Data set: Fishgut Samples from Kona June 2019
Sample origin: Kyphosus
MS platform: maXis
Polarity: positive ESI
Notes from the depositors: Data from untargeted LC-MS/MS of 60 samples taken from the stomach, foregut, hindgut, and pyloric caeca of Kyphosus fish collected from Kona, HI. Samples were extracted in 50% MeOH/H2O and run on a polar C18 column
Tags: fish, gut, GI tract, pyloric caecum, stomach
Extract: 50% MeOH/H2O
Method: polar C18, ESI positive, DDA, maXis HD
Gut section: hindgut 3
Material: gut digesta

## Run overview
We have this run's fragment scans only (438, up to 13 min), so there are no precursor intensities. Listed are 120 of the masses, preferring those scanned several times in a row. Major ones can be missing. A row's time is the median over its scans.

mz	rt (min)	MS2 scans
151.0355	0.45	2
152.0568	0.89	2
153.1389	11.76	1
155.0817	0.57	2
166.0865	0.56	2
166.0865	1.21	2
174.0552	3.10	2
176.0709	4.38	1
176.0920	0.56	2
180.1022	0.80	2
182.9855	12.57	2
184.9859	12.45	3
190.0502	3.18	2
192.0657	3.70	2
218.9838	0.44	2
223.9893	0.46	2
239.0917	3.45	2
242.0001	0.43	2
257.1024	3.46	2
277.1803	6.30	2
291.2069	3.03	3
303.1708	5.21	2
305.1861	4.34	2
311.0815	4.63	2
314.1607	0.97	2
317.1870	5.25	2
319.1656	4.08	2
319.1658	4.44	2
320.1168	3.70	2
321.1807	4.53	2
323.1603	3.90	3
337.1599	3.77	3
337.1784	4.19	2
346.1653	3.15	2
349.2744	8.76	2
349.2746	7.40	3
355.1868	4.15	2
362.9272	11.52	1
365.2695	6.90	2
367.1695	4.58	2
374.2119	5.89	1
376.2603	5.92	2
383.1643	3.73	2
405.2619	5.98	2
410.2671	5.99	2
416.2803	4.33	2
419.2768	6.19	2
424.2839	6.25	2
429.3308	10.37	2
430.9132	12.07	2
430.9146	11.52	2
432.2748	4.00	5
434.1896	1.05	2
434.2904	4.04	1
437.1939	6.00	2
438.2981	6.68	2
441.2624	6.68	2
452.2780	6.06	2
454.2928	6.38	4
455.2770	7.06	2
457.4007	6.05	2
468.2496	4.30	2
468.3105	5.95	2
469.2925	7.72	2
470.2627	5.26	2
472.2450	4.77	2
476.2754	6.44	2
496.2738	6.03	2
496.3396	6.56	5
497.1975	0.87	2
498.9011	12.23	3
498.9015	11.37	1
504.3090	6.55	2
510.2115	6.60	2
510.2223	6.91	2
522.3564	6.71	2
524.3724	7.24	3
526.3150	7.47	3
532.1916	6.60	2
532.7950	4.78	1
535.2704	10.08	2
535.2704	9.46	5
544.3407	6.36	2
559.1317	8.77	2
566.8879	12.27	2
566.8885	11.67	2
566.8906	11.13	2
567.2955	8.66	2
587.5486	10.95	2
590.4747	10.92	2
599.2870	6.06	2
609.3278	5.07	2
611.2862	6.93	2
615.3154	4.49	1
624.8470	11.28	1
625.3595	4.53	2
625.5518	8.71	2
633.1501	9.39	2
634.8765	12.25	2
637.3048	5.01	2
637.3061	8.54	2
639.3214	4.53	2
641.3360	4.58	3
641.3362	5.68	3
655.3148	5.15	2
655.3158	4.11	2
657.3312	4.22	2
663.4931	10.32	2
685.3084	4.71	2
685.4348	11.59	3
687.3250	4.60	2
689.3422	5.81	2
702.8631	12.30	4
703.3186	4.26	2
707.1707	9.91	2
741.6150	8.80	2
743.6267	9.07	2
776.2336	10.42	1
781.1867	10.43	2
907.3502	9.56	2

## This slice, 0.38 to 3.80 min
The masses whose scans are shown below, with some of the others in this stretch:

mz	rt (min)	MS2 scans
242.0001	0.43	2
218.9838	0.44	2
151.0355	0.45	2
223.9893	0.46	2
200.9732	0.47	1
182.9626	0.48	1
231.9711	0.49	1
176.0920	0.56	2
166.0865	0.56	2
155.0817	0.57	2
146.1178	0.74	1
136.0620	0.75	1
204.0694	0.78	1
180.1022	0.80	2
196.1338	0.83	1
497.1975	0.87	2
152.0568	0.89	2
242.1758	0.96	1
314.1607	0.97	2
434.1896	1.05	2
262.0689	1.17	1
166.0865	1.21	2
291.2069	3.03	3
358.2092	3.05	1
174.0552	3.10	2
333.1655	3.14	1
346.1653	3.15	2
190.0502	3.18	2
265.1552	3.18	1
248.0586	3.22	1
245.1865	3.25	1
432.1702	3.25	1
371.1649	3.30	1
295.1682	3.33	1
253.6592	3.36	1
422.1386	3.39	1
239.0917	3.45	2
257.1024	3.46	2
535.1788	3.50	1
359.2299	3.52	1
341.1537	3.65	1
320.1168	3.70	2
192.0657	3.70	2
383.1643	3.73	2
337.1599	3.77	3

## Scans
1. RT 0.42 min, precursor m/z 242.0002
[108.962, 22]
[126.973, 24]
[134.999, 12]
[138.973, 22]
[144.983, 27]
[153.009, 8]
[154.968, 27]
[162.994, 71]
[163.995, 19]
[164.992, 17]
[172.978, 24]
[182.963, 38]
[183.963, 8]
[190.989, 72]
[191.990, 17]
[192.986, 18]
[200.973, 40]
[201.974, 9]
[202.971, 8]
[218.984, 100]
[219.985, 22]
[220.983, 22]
Reads as inorganic or metal-containing ion.

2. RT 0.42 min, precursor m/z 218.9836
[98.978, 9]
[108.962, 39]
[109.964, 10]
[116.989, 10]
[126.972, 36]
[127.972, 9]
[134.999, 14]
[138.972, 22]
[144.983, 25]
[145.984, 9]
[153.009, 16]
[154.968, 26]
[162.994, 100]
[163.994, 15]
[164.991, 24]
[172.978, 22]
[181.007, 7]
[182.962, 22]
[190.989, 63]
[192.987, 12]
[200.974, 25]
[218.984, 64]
Reads as inorganic or metal-containing ion.

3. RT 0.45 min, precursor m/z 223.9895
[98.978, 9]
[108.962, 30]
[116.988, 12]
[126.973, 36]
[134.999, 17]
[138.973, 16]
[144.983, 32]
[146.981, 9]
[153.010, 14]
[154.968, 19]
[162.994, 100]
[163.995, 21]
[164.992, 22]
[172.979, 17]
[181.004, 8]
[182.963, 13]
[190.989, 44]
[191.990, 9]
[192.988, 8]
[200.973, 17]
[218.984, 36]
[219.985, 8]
Reads as inorganic or metal-containing ion.

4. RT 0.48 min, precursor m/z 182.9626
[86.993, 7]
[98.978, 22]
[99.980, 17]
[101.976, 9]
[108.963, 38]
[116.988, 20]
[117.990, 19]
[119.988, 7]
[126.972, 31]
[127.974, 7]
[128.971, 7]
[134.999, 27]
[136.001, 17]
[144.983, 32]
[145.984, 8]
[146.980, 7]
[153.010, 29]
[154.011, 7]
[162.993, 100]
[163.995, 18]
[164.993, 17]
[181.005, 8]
Reads as inorganic or metal-containing ion.

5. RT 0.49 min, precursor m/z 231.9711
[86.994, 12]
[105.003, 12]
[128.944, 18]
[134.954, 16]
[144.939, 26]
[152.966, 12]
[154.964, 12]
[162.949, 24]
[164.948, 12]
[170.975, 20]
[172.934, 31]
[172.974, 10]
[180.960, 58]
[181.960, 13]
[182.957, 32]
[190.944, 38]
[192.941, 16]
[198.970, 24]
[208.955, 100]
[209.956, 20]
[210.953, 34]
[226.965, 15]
Reads as inorganic or metal-containing ion.

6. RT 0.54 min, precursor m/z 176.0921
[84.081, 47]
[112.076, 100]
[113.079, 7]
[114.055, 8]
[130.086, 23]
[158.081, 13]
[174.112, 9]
[M+H]+ of C7H13NO4; best candidate, uncertain: 2-(ethylamino)pentanedioic acid, CCNC(CCC(=O)O)C(=O)O.
Assigned peaks: 158.081: C7H12NO3+ | 130.086: C6H12NO2+ | 114.055: C5H8NO2+ | 112.076: C6H10NO+ | 84.081: C5H10N+
Chance of each structure for C7H13NO4 [M+H]+: 2-(ethylamino)pentanedioic acid, CCNC(CCC(=O)O)C(=O)O (51%) | not listed (49%)

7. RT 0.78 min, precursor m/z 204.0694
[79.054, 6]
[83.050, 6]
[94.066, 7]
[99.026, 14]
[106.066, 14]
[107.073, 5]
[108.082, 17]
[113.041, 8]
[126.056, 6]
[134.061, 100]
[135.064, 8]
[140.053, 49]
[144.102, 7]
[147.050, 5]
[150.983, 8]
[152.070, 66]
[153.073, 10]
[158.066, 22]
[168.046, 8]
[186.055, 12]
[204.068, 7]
Tentative composition C8H14NO3S+. The call may need more than this one scan.
Assigned peaks: 204.068: precursor | 152.070: C8H10NO2+ | 144.102: C7H14NO2+ | 140.053: C7H10NS+ | 126.056: C6H8NO2+ | 113.041: C6H9S+ | 108.082: C7H10N+ | 106.066: C7H8N+ | 99.026: C5H7S+ | 94.066: C6H8N+ | 83.050: C5H7O+ | 79.054: C6H7+

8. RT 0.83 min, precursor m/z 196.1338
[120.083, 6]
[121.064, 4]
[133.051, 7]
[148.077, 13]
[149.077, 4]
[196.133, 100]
Ion formula C11H18NO2+; adduct and structure open.

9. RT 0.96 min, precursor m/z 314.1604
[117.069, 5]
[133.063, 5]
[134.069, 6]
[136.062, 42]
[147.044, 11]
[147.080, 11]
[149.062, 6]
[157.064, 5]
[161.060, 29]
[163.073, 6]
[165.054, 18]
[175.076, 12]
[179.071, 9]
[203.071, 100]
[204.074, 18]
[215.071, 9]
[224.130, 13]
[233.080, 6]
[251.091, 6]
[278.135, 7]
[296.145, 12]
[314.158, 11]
Tentative composition C15H24NO6+.
Assigned peaks: 314.158: precursor | 251.091: C13H15O5+ | 233.080: C13H13O4+ | 215.071: C13H11O3+ | 203.071: C12H11O3+ | 179.071: C10H11O3+ | 165.054: C9H9O3+ | 161.060: C10H9O2+ | 157.064: C11H9O+ | 147.044: C9H7O2+

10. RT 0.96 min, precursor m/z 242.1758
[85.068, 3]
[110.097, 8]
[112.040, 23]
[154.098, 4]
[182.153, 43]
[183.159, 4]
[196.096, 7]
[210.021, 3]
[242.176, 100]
Tentative composition C13H24NO3+.
Assigned peaks: 242.176: precursor | 182.153: C11H20NO+ | 112.040: C5H6NO2+ | 110.097: C7H12N+

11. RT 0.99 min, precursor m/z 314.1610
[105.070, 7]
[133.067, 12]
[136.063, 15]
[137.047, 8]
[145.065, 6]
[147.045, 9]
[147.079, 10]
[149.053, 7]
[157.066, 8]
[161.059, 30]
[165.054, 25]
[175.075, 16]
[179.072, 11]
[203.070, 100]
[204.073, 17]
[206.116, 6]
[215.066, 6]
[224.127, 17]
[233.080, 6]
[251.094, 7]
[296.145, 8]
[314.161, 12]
Tentative composition C15H24NO6+.
Assigned peaks: 314.161: precursor | 233.080: C13H13O4+ | 224.127: C12H18NO3+ | 203.070: C12H11O3+ | 165.054: C9H9O3+ | 161.059: C10H9O2+ | 157.066: C11H9O+ | 147.045: C9H7O2+ | 145.065: C10H9O+ | 105.070: C8H9+

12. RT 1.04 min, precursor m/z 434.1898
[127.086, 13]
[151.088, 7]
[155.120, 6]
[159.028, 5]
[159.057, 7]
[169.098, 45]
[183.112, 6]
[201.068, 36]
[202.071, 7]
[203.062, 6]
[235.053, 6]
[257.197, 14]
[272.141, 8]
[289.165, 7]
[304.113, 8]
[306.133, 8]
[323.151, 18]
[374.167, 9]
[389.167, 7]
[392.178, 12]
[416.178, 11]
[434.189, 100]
Tentative composition C17H32N5O4S2+. A better scan would help confirm this.
Assigned peaks: 434.189: precursor | 416.178: C17H30N5O3S2+ | 392.178: C15H30N5O3S2+ | 389.167: C16H29N4O3S2+ | 374.167: C15H28N5O2S2+ | 304.113: C15H18N3O2S+ | 272.141: C15H18N3O2+ | 257.197: C12H25N4O2+ | 235.053: C11H11N2O2S+ | 201.068: C6H11N5OS+• | 169.098: C8H13N2O2+ | 159.028: C4H5N3O4+• | 127.086: C6H11N2O+

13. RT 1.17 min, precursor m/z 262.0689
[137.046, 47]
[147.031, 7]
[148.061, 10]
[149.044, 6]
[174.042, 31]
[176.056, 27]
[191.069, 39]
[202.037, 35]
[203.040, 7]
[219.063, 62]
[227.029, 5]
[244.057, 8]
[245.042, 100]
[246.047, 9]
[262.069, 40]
Neutral losses: NH3 to 245.042, HNCO to 219.063. Candidate ion formulas, none certain: C6H17NO8P+, score 0.48; C11H13NNaO5+, score 0.43.

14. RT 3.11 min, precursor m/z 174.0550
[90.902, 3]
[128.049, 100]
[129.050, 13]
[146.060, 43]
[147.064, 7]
[M+H]+ of C10H7NO2; best candidate, uncertain: 2-quinolinecarboxylic acid, O=C(O)c1ccc2ccccc2n1.
Assigned peaks: 146.060: C9H8NO+ | 128.049: C9H6N+
Chance of each structure for C10H7NO2 [M+H]+: 2-quinolinecarboxylic acid, O=C(O)c1ccc2ccccc2n1 (64%) | not listed (36%)

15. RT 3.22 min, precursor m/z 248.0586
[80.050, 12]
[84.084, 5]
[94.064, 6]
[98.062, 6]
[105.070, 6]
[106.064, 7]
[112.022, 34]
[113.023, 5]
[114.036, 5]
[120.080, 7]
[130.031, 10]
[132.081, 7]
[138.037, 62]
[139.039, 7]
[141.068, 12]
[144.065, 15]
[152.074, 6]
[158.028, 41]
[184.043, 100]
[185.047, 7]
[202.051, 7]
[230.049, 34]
Tentative composition C9H14NO5S+.
Assigned peaks: 230.049: C9H12NO4S+ | 184.043: C8H10NO2S+ | 158.028: C6H8NO2S+ | 144.065: C6H10NO3+ | 138.037: C7H8NS+ | 132.081: C9H10N+ | 120.080: C8H10N+ | 112.022: C5H6NS+ | 106.064: C7H8N+ | 105.070: C8H9+ | 94.064: C6H8N+ | 80.050: C5H6N+

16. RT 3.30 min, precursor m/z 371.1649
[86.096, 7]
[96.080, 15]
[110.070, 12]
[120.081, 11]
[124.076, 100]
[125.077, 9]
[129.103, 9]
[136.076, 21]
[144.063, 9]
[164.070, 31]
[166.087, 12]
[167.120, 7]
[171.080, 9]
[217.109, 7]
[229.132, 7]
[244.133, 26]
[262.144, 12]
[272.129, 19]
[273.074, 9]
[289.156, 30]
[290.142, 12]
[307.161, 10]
Small ions: 129.103 C6H13N2O+, 120.081 C8H10N+, 96.080 C6H10N+.

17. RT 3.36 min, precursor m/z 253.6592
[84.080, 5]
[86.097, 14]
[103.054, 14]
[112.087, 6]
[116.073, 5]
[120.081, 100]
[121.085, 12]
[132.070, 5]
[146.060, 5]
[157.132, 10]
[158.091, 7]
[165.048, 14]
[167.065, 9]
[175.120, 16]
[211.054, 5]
Unknown.

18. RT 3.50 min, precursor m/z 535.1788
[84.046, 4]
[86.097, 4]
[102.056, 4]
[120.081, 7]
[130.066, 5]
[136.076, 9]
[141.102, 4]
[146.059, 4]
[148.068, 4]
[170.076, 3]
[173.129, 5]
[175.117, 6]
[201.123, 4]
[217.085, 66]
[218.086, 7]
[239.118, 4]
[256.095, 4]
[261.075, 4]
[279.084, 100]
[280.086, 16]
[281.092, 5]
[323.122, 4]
Small ions: 136.076 C8H10NO+, 130.066 C9H8N+, 120.081 C8H10N+.

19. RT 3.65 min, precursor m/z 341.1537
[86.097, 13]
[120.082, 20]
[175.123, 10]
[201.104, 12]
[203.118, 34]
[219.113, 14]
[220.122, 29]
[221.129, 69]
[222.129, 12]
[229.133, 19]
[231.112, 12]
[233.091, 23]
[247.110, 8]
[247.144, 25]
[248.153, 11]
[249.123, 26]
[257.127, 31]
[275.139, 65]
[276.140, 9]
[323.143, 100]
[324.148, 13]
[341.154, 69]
Neutral losses: H2O to 323.143. Small ions: 120.082 C8H10N+, 86.097 C5H12N+. Candidate ion formulas, none certain: C16H25N2O4S+, score 0.27.

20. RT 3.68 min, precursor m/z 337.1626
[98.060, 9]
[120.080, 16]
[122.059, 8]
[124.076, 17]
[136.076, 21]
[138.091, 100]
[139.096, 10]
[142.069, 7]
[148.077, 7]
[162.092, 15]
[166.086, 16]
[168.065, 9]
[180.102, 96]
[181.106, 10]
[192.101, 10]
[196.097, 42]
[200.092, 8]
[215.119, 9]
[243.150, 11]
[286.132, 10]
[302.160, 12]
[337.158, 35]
Small ions: 124.076 C7H10NO+, 98.060 C5H8NO+.

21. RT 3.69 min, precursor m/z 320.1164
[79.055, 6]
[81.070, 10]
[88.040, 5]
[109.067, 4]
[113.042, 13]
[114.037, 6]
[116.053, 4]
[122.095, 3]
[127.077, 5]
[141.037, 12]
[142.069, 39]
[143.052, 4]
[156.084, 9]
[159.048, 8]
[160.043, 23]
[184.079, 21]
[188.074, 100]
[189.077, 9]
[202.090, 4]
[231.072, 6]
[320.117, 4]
Likely formula C13H21NO6S ([M+H]+, ion C13H22NO6S+).
Assigned peaks: 320.117: precursor | 202.090: C9H16NO2S+ | 188.074: C8H14NO2S+ | 184.079: C9H14NOS+ | 160.043: C6H10NO2S+ | 159.048: C7H11O2S+ | 156.084: C8H14NS+ | 142.069: C7H12NS+ | 141.037: C7H9OS+ | 114.037: C5H8NS+ | 113.042: C6H9S+ | 88.040: C3H6NO2+ | 81.070: C6H9+ | 79.055: C6H7+

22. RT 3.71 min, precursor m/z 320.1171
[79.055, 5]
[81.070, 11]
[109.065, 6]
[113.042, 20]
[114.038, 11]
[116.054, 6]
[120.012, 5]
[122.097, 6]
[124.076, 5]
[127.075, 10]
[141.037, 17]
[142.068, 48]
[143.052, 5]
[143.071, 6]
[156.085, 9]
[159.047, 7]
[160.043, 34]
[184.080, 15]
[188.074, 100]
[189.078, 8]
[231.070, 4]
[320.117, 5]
Likely formula C13H21NO6S ([M+H]+, ion C13H22NO6S+).
Assigned peaks: 320.117: precursor | 231.070: C10H15O4S+ | 188.074: C8H14NO2S+ | 184.080: C9H14NOS+ | 160.043: C6H10NO2S+ | 159.047: C7H11O2S+ | 156.085: C8H14NS+ | 143.052: C7H11OS+ | 142.068: C7H12NS+ | 141.037: C7H9OS+ | 127.075: C7H11O2+ | 124.076: C7H10NO+ | 122.097: C8H12N+ | 120.012: C3H6NO2S+ | 114.038: C5H8NS+ | 113.042: C6H9S+ | 109.065: C7H9O+ | 81.070: C6H9+ | 79.055: C6H7+

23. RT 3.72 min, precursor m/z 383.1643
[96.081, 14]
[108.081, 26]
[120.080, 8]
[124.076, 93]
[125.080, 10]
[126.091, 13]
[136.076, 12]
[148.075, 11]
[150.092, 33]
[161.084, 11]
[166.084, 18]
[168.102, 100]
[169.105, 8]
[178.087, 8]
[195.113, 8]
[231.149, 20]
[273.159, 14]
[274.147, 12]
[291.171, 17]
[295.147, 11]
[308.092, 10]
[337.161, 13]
Candidate ion formulas, none certain: C18H27N2O5S+, score 0.61. If right, neutral C18H26N2O5S, [M+H]+. Under C18H27N2O5S+: assigned product ions: 295.147 C15H23N2O2S+, 291.171 C16H23N2O3+, 274.147 C13H24NO3S+, 273.159 C16H21N2O2+, 231.149 C14H19N2O+, 195.113 C10H15N2O2+, 178.087 C10H12NO2+, 168.102 C9H14NO2+, 150.092 C9H12NO+, 136.076 C8H10NO+, 126.091 C7H12NO+, 124.076 C7H10NO+, 120.080 C8H10N+, 108.081 C7H10N+, 96.081 C6H10N+.

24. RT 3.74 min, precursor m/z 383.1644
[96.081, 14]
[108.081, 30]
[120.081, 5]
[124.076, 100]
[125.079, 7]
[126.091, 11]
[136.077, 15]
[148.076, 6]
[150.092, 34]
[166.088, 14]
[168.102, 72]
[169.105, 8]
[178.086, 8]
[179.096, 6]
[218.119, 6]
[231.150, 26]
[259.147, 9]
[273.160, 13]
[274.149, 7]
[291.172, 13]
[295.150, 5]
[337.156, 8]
Candidate ion formulas, none certain: C18H27N2O5S+, score 0.65. If right, neutral C18H26N2O5S, [M+H]+. Under C18H27N2O5S+: fragment formulas: 291.172 C16H23N2O3+, 274.149 C13H24NO3S+, 273.160 C16H21N2O2+, 259.147 C12H23N2O2S+, 231.150 C14H19N2O+, 218.119 C13H16NO2+, 178.086 C10H12NO2+, 168.102 C9H14NO2+, 150.092 C9H12NO+, 148.076 C9H10NO+, 136.077 C8H10NO+, 126.091 C7H12NO+, 124.076 C7H10NO+, 120.081 C8H10N+, 108.081 C7H10N+, 96.081 C6H10N+.

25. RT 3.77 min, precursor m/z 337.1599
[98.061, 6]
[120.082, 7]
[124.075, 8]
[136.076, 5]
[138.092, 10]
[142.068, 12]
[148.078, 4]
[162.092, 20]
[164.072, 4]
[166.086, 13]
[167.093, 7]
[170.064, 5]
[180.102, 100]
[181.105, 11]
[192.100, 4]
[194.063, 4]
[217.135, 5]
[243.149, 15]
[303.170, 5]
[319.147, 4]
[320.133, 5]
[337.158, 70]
Tentative composition C17H25N2O3S+.
Assigned peaks: 337.158: precursor | 320.133: C17H22NO3S+ | 303.170: C17H23N2O3+ | 243.149: C15H19N2O+ | 194.063: C10H12NOS+ | 180.102: C10H14NO2+ | 170.064: C8H12NOS+ | 166.086: C9H12NO2+ | 164.072: C9H10NO2+ | 162.092: C10H12NO+ | 142.068: C7H12NS+ | 138.092: C8H12NO+ | 136.076: C8H10NO+ | 120.082: C8H10N+ | 98.061: C5H8NO+

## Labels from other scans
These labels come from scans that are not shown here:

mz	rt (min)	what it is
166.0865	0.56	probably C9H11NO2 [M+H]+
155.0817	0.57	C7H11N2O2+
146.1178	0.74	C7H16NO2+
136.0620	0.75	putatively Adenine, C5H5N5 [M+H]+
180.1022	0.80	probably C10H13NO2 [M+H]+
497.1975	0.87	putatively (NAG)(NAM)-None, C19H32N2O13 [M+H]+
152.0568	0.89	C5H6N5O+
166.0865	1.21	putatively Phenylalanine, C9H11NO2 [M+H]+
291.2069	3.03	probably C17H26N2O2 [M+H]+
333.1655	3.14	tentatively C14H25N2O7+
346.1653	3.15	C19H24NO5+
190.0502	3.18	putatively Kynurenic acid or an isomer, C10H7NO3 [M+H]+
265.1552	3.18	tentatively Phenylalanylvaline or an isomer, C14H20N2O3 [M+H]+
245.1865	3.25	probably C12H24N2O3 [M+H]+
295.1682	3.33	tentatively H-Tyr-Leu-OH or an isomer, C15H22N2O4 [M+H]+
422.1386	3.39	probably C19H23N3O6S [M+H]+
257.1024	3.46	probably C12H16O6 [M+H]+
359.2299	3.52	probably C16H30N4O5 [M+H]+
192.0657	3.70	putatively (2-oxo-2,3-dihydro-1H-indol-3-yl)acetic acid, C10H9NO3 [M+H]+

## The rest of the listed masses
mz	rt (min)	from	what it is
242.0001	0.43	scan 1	probably an inorganic or metal-containing ion
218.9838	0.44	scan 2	probably an inorganic or metal-containing ion
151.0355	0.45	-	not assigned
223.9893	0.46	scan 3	probably an inorganic or metal-containing ion
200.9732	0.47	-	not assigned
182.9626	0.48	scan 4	probably an inorganic or metal-containing ion
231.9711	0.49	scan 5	probably an inorganic or metal-containing ion
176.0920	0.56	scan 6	tentatively 2-(ethylamino)pentanedioic acid, C7H13NO4 [M+H]+
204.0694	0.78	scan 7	tentatively C8H14NO3S+
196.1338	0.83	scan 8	probably C11H18NO2+
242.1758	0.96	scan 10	tentatively C13H24NO3+
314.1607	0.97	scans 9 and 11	tentatively C15H24NO6+
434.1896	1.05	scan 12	tentatively C17H32N5O4S2+
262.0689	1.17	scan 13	not assigned
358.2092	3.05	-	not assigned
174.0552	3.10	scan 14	tentatively 2-quinolinecarboxylic acid, C10H7NO2 [M+H]+
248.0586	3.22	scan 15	tentatively C9H14NO5S+
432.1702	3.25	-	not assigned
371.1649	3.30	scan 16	not assigned
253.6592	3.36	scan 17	not assigned
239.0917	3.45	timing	probably [M+H-H2O]+ of the molecule that gives 257.1024 (C12H16O6)
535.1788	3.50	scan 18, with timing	probably [2M+Na]+ of the molecule that gives 257.1024 (C12H16O6)
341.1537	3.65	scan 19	not assigned
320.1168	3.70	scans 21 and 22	probably C13H21NO6S [M+H]+
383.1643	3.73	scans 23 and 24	not assigned
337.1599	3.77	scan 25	tentatively C17H25N2O3S+

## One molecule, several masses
- At 3.46 min, 3 masses probably come from one molecule, C12H16O6: 257.1024 [M+H]+, 239.0917 [M+H-H2O]+ and 535.1788 [2M+Na]+.